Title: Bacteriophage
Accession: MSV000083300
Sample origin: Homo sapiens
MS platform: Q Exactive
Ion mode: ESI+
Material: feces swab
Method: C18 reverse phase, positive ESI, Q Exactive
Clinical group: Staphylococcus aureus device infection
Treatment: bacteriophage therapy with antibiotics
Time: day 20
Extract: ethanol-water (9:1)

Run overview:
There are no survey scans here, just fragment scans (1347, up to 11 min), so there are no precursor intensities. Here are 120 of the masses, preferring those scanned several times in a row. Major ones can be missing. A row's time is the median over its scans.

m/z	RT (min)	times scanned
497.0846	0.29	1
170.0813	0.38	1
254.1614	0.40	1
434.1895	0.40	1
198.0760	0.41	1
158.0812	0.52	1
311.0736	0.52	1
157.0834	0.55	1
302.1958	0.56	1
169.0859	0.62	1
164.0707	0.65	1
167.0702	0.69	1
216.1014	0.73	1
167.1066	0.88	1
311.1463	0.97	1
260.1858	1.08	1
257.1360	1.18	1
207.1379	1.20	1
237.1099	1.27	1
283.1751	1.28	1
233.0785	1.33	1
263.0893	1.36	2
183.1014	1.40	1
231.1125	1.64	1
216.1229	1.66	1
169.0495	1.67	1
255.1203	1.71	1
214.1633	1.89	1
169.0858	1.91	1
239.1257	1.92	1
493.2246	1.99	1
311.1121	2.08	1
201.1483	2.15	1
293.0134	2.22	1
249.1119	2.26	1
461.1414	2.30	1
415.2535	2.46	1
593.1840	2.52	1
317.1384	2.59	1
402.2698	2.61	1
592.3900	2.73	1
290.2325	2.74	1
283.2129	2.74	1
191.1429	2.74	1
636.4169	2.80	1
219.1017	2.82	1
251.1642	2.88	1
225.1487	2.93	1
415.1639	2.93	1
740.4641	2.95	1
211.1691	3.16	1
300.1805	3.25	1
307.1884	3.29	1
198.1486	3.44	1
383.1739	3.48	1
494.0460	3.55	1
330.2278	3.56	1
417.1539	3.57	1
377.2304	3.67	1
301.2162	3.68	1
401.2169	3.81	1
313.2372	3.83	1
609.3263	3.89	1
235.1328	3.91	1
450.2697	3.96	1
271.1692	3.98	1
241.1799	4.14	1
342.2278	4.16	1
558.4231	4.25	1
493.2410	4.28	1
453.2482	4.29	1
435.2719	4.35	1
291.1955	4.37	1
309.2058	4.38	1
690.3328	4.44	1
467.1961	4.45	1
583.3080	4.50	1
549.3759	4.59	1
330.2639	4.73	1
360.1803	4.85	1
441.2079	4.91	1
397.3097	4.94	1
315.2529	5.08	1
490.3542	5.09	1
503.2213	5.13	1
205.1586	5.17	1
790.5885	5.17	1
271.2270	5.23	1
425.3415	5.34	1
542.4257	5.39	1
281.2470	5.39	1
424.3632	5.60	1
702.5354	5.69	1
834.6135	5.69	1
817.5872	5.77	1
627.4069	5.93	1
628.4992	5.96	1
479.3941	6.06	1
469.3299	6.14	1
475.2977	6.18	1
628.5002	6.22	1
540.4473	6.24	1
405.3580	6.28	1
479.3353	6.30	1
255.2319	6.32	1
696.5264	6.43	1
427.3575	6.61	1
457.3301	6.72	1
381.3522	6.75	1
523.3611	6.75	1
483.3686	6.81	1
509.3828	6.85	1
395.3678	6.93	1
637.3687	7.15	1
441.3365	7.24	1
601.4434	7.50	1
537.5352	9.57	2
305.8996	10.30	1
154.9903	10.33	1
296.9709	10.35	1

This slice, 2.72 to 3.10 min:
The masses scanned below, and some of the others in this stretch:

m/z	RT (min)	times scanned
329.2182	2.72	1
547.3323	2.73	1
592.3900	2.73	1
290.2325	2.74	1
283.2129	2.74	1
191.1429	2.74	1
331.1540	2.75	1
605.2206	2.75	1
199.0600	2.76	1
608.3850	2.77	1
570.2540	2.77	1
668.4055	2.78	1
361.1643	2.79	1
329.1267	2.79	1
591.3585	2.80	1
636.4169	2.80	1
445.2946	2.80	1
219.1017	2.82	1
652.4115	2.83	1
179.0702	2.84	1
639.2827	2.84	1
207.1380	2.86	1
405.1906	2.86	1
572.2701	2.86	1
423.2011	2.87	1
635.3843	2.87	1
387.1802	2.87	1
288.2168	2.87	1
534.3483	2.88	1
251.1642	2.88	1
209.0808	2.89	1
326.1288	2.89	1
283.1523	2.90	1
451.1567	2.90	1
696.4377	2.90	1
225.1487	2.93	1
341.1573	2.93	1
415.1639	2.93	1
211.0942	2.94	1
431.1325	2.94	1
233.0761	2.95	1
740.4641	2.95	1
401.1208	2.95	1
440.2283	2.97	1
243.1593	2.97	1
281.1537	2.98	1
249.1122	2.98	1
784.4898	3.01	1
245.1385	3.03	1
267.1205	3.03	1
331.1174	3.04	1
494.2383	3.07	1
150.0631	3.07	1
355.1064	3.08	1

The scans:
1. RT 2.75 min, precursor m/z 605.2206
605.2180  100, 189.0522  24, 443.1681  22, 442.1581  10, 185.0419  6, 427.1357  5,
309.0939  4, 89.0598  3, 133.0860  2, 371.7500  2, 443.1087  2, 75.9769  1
[M+Na]+ of C28H38O13; a weak lead is Tortoside B (Manglieside E), COc1cc(C2OCC(Cc3cc(OC)c(OC4OC(CO)C(O)C(O)C4O)c(OC)c3)C2CO)cc(OC)c1O or something close to it.
Fragment ions: 605.2180 = precursor; 443.1681 = C22H28NaO8+; 427.1357 = C21H24NaO8+; 309.0939 = C13H18NaO7+; 189.0522 = C9H10NaO3+; 185.0419 = C6H10NaO5+; 133.0860 = C6H13O3+; 89.0598 = C4H9O2+
Possible structures for C28H38O13 [M+Na]+ (probability): 19% Tortoside B (Manglieside E), COc1cc(C2OCC(Cc3cc(OC)c(OC4OC(CO)C(O)C(O)C4O)c(OC)c3)C2CO)cc(OC)c1O; 15% 5,5'-Dimethoxylariciresinol 4-O-glucoside, COc1cc(CC2COC(c3cc(OC)c(OC4OC(CO)C(O)C(O)C4O)c(OC)c3)C2CO)cc(OC)c1O; 7% COc1cc(C2CC(CO)C(Cc3cc(OC)c(OC4OC(CO)C(O)C(O)C4O)c(OC)c3)O2)cc(OC)c1O; 59% something else

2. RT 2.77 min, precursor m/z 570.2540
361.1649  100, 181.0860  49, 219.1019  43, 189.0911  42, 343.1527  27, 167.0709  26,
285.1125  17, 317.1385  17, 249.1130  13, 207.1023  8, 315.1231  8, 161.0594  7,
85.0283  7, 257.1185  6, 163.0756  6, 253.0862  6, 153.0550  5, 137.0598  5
[M+NH4]+ of C27H36O12; a weak lead is COc1cc(C2Oc3c(OC)cc(CCCO)cc3C2COC2OC(CO)C(O)C(O)C2O)cc(OC)c1O or something close to it. Class: 2-arylbenzofuran flavonoids.
Fragment ions: 361.1649 = C20H25O6+; 317.1385 = C18H21O5+; 315.1231 = C18H19O5+; 285.1125 = C17H17O4+; 253.0862 = C16H13O3+; 249.1130 = C14H17O4+; 219.1019 = C13H15O3+; 207.1023 = C12H15O3+; 189.0911 = C12H13O2+; 181.0860 = C10H13O3+; 167.0709 = C9H11O3+; 163.0756 = C10H11O2+; 161.0594 = C10H9O2+; 153.0550 = C8H9O3+; 137.0598 = C8H9O2+; 85.0283 = C4H5O2+

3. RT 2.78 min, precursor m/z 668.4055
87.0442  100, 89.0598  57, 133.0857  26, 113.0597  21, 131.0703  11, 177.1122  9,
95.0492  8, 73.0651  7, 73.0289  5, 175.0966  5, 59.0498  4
By mass alone: 133.0857 C6H13O3+, 131.0703 C6H11O3+, 113.0597 C6H9O2+, 95.0492 C6H7O+, 89.0598 C4H9O2+, 87.0442 C4H7O2+, 73.0651 C4H9O+, 73.0289 C3H5O2+. Formula: undetermined. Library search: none.

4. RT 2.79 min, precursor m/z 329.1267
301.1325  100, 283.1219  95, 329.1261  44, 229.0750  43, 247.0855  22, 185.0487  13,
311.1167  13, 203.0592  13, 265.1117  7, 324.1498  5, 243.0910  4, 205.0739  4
Likely metal adduct ion.

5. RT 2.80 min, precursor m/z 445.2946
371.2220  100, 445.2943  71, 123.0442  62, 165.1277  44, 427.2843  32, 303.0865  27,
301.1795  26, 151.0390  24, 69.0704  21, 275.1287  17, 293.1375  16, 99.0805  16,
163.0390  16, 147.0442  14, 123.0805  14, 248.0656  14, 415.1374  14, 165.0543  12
Ion formula C27H41O5+; adduct and structure open.
Fragment ions: 445.2943 = precursor; 427.2843 = C27H39O4+ (H2O lost); 371.2220 = C23H31O4+ (C4H10O lost); 301.1795 = C19H25O3+; 293.1375 = C16H21O5+; 275.1287 = C16H19O4+; 165.1277 = C11H17O+; 165.0543 = C9H9O3+; 163.0390 = C9H7O3+; 151.0390 = C8H7O3+; 147.0442 = C9H7O2+; 123.0805 = C8H11O+; 123.0442 = C7H7O2+; 99.0805 = C6H11O+; 69.0704 = C5H9+

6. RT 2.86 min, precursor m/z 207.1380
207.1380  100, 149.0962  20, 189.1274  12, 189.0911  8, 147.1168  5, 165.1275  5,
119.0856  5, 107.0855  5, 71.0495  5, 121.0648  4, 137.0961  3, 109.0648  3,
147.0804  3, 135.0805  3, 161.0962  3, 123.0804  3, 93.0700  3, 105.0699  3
Ion C13H19O2+, likely [M+H]+ of C13H18O2; structure open.
Fragment ions: 207.1380 = precursor; 189.1274 = C13H17O+ (H2O lost); 165.1275 = C11H17O+ (C2H2O lost); 161.0962 = C11H13O+ (C2H6O lost); 149.0962 = C10H13O+ (C3H6O lost); 147.1168 = C11H15+ (C2H4O2 lost); 147.0804 = C10H11O+ (C3H8O lost); 137.0961 = C9H13O+ (C4H6O lost); 135.0805 = C9H11O+ (C4H8O lost); 123.0804 = C8H11O+ (C5H8O lost); 121.0648 = C8H9O+ (C5H10O lost); 119.0856 = C9H11+ (C4H8O2 lost); 109.0648 = C7H9O+ (C6H10O lost); 107.0855 = C8H11+; 105.0699 = C8H9+; 93.0700 = C7H9+; 71.0495 = C4H7O+
Possible structures for C13H18O2 [M+H]+ (probability): 7% 4-Oxo-b-ionone, CC(=O)C=CC1=C(C)C(=O)CCC1(C)C; 6% CC1=CCC2(O1)C(C)=CC(=O)CC2(C)C; 5% 3,5,5-trimethyl-4-[(E)-3-oxobut-1-enyl]cyclohex-3-en-1-one, CC(=O)C=CC1=C(C)CC(=O)CC1(C)C; 82% something else

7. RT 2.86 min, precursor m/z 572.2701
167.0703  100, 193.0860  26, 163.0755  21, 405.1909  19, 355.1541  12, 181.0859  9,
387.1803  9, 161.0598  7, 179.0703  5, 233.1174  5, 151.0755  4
[M+NH4]+ of C27H38O12; a weak lead is Ssioriside, COc1cc(CC(CO)C(COC2OCC(O)C(O)C2O)Cc2cc(OC)c(O)c(OC)c2)cc(OC)c1O or something close to it. Class: Lignan glycosides.
Fragment ions: 405.1909 = C22H29O7+; 233.1174 = C14H17O3+; 193.0860 = C11H13O3+; 181.0859 = C10H13O3+; 179.0703 = C10H11O3+; 167.0703 = C9H11O3+; 163.0755 = C10H11O2+; 161.0598 = C10H9O2+; 151.0755 = C9H11O2+

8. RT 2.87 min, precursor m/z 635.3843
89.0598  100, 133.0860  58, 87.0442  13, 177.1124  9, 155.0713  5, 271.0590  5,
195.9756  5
Likely HO-PEG14-OH, OCCOCCOCCOCCOCCOCCOCCOCCOCCOCCOCCOCCOCCOCCO (C28H58O15, [M+H]+). Class: Organooxygen compounds.
Fragment ions: 177.1124 = C8H17O4+ (piece *CCOCCOCCOCCO); 155.0713 = C8H11O3+; 133.0860 = C6H13O3+ (piece *CCOCCOCCO); 89.0598 = C4H9O2+ (piece *CCOCCO); 87.0442 = C4H7O2+
Possible structures for C28H58O15 [M+H]+ (probability): 82% HO-PEG14-OH, OCCOCCOCCOCCOCCOCCOCCOCCOCCOCCOCCOCCOCCOCCO; 18% something else

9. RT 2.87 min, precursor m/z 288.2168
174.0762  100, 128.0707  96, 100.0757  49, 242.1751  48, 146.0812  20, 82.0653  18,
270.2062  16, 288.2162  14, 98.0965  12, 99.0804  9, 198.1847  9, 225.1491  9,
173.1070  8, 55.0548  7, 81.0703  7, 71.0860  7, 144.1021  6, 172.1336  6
Ion formula C15H30NO4+; adduct and structure open.
Fragment ions: 288.2162 = precursor; 270.2062 = C15H28NO3+ (H2O lost); 242.1751 = C13H24NO3+ (C2H6O lost); 225.1491 = C13H21O3+; 198.1847 = C12H24NO+ (C3H6O3 lost); 174.0762 = C7H12NO4+; 172.1336 = C9H18NO2+; 146.0812 = C6H12NO3+; 144.1021 = C7H14NO2+; 128.0707 = C6H10NO2+; 100.0757 = C5H10NO+; 99.0804 = C6H11O+; 98.0965 = C6H12N+; 82.0653 = C5H8N+; 81.0703 = C6H9+; 71.0860 = C5H11+; 55.0548 = C4H7+

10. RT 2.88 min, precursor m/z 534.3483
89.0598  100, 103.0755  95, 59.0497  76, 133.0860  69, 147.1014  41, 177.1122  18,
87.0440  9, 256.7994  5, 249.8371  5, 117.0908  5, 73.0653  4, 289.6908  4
Likely COCCOCCOCCOCCOCCOCCOCCOCCOCCOCCOCCO (C23H48O12, [M+NH4]+). Class: Organooxygen compounds.
Fragment ions: 177.1122 = C8H17O4+; 147.1014 = C7H15O3+ (piece *CCOCCOCCOC); 133.0860 = C6H13O3+; 117.0908 = C6H13O2+; 103.0755 = C5H11O2+ (piece *CCOCCOC); 89.0598 = C4H9O2+; 87.0440 = C4H7O2+; 73.0653 = C4H9O+; 59.0497 = C3H7O+
Possible structures for C23H48O12 [M+NH4]+ (probability): 72% COCCOCCOCCOCCOCCOCCOCCOCCOCCOCCOCCO; 28% something else

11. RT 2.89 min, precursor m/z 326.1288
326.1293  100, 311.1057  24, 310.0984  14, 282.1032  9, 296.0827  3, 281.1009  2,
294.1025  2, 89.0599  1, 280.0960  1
Ion formula C21H16N3O+; adduct and structure open.
Fragment ions: 326.1293 = precursor; 311.1057 = C20H13N3O+•; 310.0984 = C20H12N3O+ (CH4 lost); 296.0827 = C19H10N3O+ (C2H6 lost); 294.1025 = C20H12N3+ (CH4O lost); 282.1032 = C19H12N3+ (C2H4O lost)
Possible structures for C21H15N3O [M+H]+ (probability): 27% COc1c(C#N)c2c3ccccc3n(C)c2c2[nH]c3ccccc3c12; 26% 6-Cyano-5-methoxy-12-methylindolo(2,3-a)carbazole, COc1c(C#N)c2c3ccccc3[nH]c2c2c1c1ccccc1n2C; 3% 6-isocyano-5-methoxy-12-methyl-11H-indolo[2,3-a]carbazole, [C-]#[N+]c1c(OC)c2c3ccccc3n(C)c2c2[nH]c3ccccc3c12; 44% something else

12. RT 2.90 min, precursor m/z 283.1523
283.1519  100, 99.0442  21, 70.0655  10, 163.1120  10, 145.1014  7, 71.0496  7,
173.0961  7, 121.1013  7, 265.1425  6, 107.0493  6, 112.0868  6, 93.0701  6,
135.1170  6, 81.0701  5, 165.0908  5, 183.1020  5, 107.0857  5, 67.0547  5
Neutral losses: H2O to 265.1425. By mass alone: 163.1120 C11H15O+, 145.1014 C11H13+, 135.1170 C10H15+, 121.1013 C9H13+, 112.0868 C5H10N3+, 107.0857 C8H11+, 107.0493 C7H7O+, 99.0442 C5H7O2+, 93.0701 C7H9+, 81.0701 C6H9+, 71.0496 C4H7O+, 70.0655 C4H8N+, 67.0547 C5H7+. Formula: undetermined. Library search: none.

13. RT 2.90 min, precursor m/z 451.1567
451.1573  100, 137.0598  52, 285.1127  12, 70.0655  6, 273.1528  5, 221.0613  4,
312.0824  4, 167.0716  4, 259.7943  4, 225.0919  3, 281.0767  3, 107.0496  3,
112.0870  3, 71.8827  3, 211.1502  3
By mass alone: 137.0598 C8H9O2+, 112.0870 C5H10N3+, 107.0496 C7H7O+, 70.0655 C4H8N+. Formula: undetermined. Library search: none.

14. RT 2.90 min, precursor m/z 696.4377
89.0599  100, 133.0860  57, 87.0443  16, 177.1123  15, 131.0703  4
Likely HO-PEG15-OH, OCCOCCOCCOCCOCCOCCOCCOCCOCCOCCOCCOCCOCCOCCOCCO (C30H62O16, [M+NH4]+). Class: Organooxygen compounds.
Fragment ions: 177.1123 = C8H17O4+ (piece *CCOCCOCCOCCO); 133.0860 = C6H13O3+ (piece *CCOCCOCCO); 131.0703 = C6H11O3+; 89.0599 = C4H9O2+ (piece *CCOCCO); 87.0443 = C4H7O2+
Possible structures for C30H62O16 [M+NH4]+ (probability): 89% HO-PEG15-OH, OCCOCCOCCOCCOCCOCCOCCOCCOCCOCCOCCOCCOCCOCCOCCO; 11% something else

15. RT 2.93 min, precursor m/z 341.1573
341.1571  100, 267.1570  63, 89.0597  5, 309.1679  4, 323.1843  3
Tentative composition C15H26NaO7+.
Fragment ions: 341.1571 = precursor; 267.1570 = C13H24NaO4+ (C2H2O3 lost); 89.0597 = C4H9O2+

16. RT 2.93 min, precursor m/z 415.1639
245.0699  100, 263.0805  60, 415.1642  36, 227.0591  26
Formula: undetermined. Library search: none.

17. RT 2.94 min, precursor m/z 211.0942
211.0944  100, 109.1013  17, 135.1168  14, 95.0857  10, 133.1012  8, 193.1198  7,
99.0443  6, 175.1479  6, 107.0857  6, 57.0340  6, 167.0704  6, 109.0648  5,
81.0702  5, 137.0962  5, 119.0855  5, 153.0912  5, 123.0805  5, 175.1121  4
Ion C9H16NaO4+, likely [M+Na]+ of C9H16O4; structure open. This scan alone may not settle the call.
Fragment ions: 211.0944 = precursor; 153.0912 = C9H13O2+; 137.0962 = C9H13O+; 123.0805 = C8H11O+; 119.0855 = C9H11+; 109.1013 = C8H13+; 109.0648 = C7H9O+; 107.0857 = C8H11+; 99.0443 = C5H7O2+; 95.0857 = C7H11+; 81.0702 = C6H9+; 57.0340 = C3H5O+
Possible structures for C9H16O4 [M+Na]+ (probability): 9% Azelaic acid, O=C(O)CCCCCCCC(=O)O; 3% 4,6-dihydroxy-3,5,7-trimethyloxepan-2-one, CC1OC(=O)C(C)C(O)C(C)C1O; 88% something else

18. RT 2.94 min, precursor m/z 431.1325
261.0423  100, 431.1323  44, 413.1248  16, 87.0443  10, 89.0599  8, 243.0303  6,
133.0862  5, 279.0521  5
By mass alone: 89.0599 C4H9O2+, 87.0443 C4H7O2+. Formula: undetermined. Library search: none.

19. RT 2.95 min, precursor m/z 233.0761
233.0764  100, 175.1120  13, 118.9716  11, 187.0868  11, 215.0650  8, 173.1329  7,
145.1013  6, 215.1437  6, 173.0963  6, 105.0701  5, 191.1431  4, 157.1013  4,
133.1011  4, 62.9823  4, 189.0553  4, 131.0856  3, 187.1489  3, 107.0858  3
Comes out with scan 17, and the two masses fit one molecule, C9H16O4, as [M+Na]+ there and [M+2Na-H]+ here. Without that clue: Neutral losses: H2O to 215.0650. By mass alone: 157.1013 C12H13+, 145.1013 C11H13+, 133.1011 C10H13+, 131.0856 C10H11+, 107.0858 C8H11+, 105.0701 C8H9+. Formula: undetermined. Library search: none.

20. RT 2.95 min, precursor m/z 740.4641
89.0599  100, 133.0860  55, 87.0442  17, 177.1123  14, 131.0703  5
Likely HO-PEG16-OH, OCCOCCOCCOCCOCCOCCOCCOCCOCCOCCOCCOCCOCCOCCOCCOCCO (C32H66O17, [M+NH4]+). Class: Organooxygen compounds.
Fragment ions: 177.1123 = C8H17O4+ (piece *CCOCCOCCOCCO); 133.0860 = C6H13O3+ (piece *CCOCCOCCO); 131.0703 = C6H11O3+; 89.0599 = C4H9O2+ (piece *CCOCCO); 87.0442 = C4H7O2+
Possible structures for C32H66O17 [M+NH4]+ (probability): 84% HO-PEG16-OH, OCCOCCOCCOCCOCCOCCOCCOCCOCCOCCOCCOCCOCCOCCOCCOCCO; 16% something else

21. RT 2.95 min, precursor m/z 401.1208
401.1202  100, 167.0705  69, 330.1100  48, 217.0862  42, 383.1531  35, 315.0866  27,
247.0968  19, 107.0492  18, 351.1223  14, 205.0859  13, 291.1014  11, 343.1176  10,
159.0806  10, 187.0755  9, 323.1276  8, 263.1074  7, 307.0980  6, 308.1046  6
Likely metal adduct ion.

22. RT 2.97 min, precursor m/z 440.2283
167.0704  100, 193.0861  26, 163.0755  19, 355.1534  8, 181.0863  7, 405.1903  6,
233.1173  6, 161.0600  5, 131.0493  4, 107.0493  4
[M+NH4]+ of C22H30O8; best candidate, uncertain: 5,5'-Dimethoxysecoisolariciresinol, COc1cc(CC(CO)C(CO)Cc2cc(OC)c(O)c(OC)c2)cc(OC)c1O. Class: Dibenzylbutane lignans.
Fragment ions: 405.1903 = C22H29O7+ (H2O + NH3 lost); 355.1534 = C21H23O5+; 233.1173 = C14H17O3+; 193.0861 = C11H13O3+; 181.0863 = C10H13O3+; 167.0704 = C9H11O3+; 163.0755 = C10H11O2+; 161.0600 = C10H9O2+; 131.0493 = C9H7O+; 107.0493 = C7H7O+
Possible structures for C22H30O8 [M+NH4]+ (probability): 54% 5,5'-Dimethoxysecoisolariciresinol, COc1cc(CC(CO)C(CO)Cc2cc(OC)c(O)c(OC)c2)cc(OC)c1O; 46% something else

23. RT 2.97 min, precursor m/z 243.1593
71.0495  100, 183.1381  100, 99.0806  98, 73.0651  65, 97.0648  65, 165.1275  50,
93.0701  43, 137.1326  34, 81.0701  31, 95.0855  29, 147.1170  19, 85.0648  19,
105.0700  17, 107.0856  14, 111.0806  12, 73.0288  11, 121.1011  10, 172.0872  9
Ion C13H23O4+, likely [M+H]+ of C13H22O4; structure open.
Fragment ions: 183.1381 = C11H19O2+ (C2H4O2 lost); 165.1275 = C11H17O+ (C2H6O3 lost); 147.1170 = C11H15+; 137.1326 = C10H17+; 121.1011 = C9H13+; 111.0806 = C7H11O+; 107.0856 = C8H11+; 105.0700 = C8H9+; 99.0806 = C6H11O+; 97.0648 = C6H9O+; 95.0855 = C7H11+; 93.0701 = C7H9+; 85.0648 = C5H9O+; 81.0701 = C6H9+; 73.0651 = C4H9O+; 73.0288 = C3H5O2+; 71.0495 = C4H7O+

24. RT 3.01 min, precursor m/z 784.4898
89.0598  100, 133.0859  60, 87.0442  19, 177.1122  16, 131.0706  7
Likely HO-PEG17-OH, OCCOCCOCCOCCOCCOCCOCCOCCOCCOCCOCCOCCOCCOCCOCCOCCOCCO (C34H70O18, [M+NH4]+). Class: Organooxygen compounds.
Fragment ions: 177.1122 = C8H17O4+ (piece *CCOCCOCCOCCO); 133.0859 = C6H13O3+ (piece *CCOCCOCCO); 131.0706 = C6H11O3+; 89.0598 = C4H9O2+ (piece *CCOCCO); 87.0442 = C4H7O2+
Possible structures for C34H70O18 [M+NH4]+ (probability): 87% HO-PEG17-OH, OCCOCCOCCOCCOCCOCCOCCOCCOCCOCCOCCOCCOCCOCCOCCOCCOCCO; 13% something else

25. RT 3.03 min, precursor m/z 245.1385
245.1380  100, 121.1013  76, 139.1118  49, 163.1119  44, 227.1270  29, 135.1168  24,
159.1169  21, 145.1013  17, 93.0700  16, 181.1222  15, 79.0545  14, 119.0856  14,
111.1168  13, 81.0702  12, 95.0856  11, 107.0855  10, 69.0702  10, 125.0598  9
Ion C12H21O5+, likely [M+H]+ of C12H20O5; structure open.
Fragment ions: 245.1380 = precursor; 227.1270 = C12H19O4+ (H2O lost); 181.1222 = C11H17O2+ (CH2O2 + H2O lost); 163.1119 = C11H15O+; 145.1013 = C11H13+; 139.1118 = C9H15O+; 135.1168 = C10H15+; 125.0598 = C7H9O2+; 121.1013 = C9H13+; 119.0856 = C9H11+; 111.1168 = C8H15+; 107.0855 = C8H11+; 95.0856 = C7H11+; 93.0700 = C7H9+; 81.0702 = C6H9+; 79.0545 = C6H7+; 69.0702 = C5H9+
Possible structures for C12H20O5 [M+H]+ (probability): 9% Pandangolide 1a, CC1CCCCCC(O)C(=O)C(O)CC(=O)O1; 5% 6-[5-(carboxymethyl)oxolan-2-yl]hexanoic acid, O=C(O)CCCCCC1CCC(CC(=O)O)O1; 3% O=C(O)CCCCCCCC1OC(=O)CC1O; 83% something else

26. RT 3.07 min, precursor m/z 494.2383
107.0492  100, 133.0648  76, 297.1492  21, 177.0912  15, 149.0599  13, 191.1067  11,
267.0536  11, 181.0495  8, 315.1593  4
Putatively 1,7-bis(4-hydroxyphenyl)-5-[(2R,3R,4S,5S,6R)-3,4,5-trihydroxy-6-(hydroxymethyl)oxan-2-yl]oxyheptan-3-one (C25H32O9, [M+NH4]+): O=C(CCc1ccc(O)cc1)CC(CCc1ccc(O)cc1)OC1OC(CO)C(O)C(O)C1O A positional isomer or stereoisomer could give the same spectrum. Compound class: Phenylpropanoids and polyketides / Diarylheptanoids.
Fragment ions: 315.1593 = C19H23O4+; 297.1492 = C19H21O3+; 191.1067 = C12H15O2+; 177.0912 = C11H13O2+; 149.0599 = C9H9O2+; 133.0648 = C9H9O+; 107.0492 = C7H7O+

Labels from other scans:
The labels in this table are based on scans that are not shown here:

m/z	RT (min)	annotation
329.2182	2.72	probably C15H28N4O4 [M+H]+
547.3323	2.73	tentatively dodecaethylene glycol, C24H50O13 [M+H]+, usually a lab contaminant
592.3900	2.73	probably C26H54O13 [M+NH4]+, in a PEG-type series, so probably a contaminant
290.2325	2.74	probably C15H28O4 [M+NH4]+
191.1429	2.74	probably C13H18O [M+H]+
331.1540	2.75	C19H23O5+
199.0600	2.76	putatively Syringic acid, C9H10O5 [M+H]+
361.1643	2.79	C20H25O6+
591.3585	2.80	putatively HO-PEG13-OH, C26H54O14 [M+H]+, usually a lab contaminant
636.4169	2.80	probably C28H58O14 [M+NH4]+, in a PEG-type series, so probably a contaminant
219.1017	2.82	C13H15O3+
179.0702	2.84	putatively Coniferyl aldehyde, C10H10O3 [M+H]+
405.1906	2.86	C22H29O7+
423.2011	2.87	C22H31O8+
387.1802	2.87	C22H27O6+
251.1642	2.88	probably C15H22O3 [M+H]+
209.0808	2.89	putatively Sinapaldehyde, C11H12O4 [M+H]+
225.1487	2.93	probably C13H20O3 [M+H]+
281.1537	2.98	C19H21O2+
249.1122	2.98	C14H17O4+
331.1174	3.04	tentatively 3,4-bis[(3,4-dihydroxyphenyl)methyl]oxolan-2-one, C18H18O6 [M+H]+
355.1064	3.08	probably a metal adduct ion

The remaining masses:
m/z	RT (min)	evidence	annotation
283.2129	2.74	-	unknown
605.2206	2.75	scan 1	tentatively Tortoside B (Manglieside E) or an isomer, C28H38O13 [M+Na]+
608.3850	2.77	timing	probably [M+NH4]+ of the molecule that gives 591.3585 (putatively HO-PEG13-OH), usually a lab contaminant
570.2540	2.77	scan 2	tentatively COc1cc(C2Oc3c(OC)cc(CCCO)cc3C2COC2OC(CO)C(O)C(O)C2O)cc(OC)c1O or an isomer, C27H36O12 [M+NH4]+
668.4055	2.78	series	probably a PEG-type polymer or detergent, in a series 44.026 Da apart in neutral mass
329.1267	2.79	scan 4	probably a metal adduct ion
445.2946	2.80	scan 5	C27H41O5+
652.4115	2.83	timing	probably [M+NH4]+ of the molecule that gives 635.3843 (likely HO-PEG14-OH), usually a lab contaminant
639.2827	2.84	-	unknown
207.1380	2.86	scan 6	probably C13H18O2 [M+H]+
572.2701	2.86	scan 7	tentatively Ssioriside or an isomer, C27H38O12 [M+NH4]+
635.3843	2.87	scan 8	likely HO-PEG14-OH, C28H58O15 [M+H]+, usually a lab contaminant
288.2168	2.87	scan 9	C15H30NO4+
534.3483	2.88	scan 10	likely COCCOCCOCCOCCOCCOCCOCCOCCOCCOCCOCCO, C23H48O12 [M+NH4]+, usually a lab contaminant
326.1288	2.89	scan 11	C21H16N3O+
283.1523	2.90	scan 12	unknown
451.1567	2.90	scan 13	unknown
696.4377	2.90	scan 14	likely HO-PEG15-OH, C30H62O16 [M+NH4]+, usually a lab contaminant
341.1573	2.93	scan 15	tentatively C15H26NaO7+
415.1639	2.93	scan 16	unknown
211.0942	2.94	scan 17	probably C9H16O4 [M+Na]+
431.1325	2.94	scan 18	unknown
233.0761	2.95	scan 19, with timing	probably [M+2Na-H]+ of the molecule that gives 211.0942 (C9H16O4)
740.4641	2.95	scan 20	likely HO-PEG16-OH, C32H66O17 [M+NH4]+, usually a lab contaminant
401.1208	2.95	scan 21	probably a metal adduct ion
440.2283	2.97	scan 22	tentatively 5,5'-Dimethoxysecoisolariciresinol, C22H30O8 [M+NH4]+
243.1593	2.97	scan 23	probably C13H22O4 [M+H]+
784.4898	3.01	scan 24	likely HO-PEG17-OH, C34H70O18 [M+NH4]+, usually a lab contaminant
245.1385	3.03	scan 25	probably C12H20O5 [M+H]+
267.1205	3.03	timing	probably [M+Na]+ of the molecule that gives 245.1385 (C12H20O5)
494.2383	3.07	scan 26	putatively 1,7-bis(4-hydroxyphenyl)-5-[(2R,3R,4S,5S,6R)-3,4,5-trihydroxy-6-(hydroxymethyl)oxan-2-yl]oxyheptan-3-one or an isomer, C25H32O9 [M+NH4]+
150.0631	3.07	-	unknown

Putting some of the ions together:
- At 2.80 min, 2 masses probably come from one molecule, putatively HO-PEG13-OH (C26H54O14), usually a lab contaminant: 591.3585 [M+H]+ and 608.3850 [M+NH4]+.
- At 2.87 min, 2 masses probably come from one molecule, likely HO-PEG14-OH (C28H58O15), usually a lab contaminant: 635.3843 [M+H]+ and 652.4115 [M+NH4]+.
- At 2.94 min, 2 masses probably come from one molecule, C9H16O4: 211.0942 [M+Na]+ and 233.0761 [M+2Na-H]+.
- At 3.03 min, 2 masses probably come from one molecule, C12H20O5: 245.1385 [M+H]+ and 267.1205 [M+Na]+.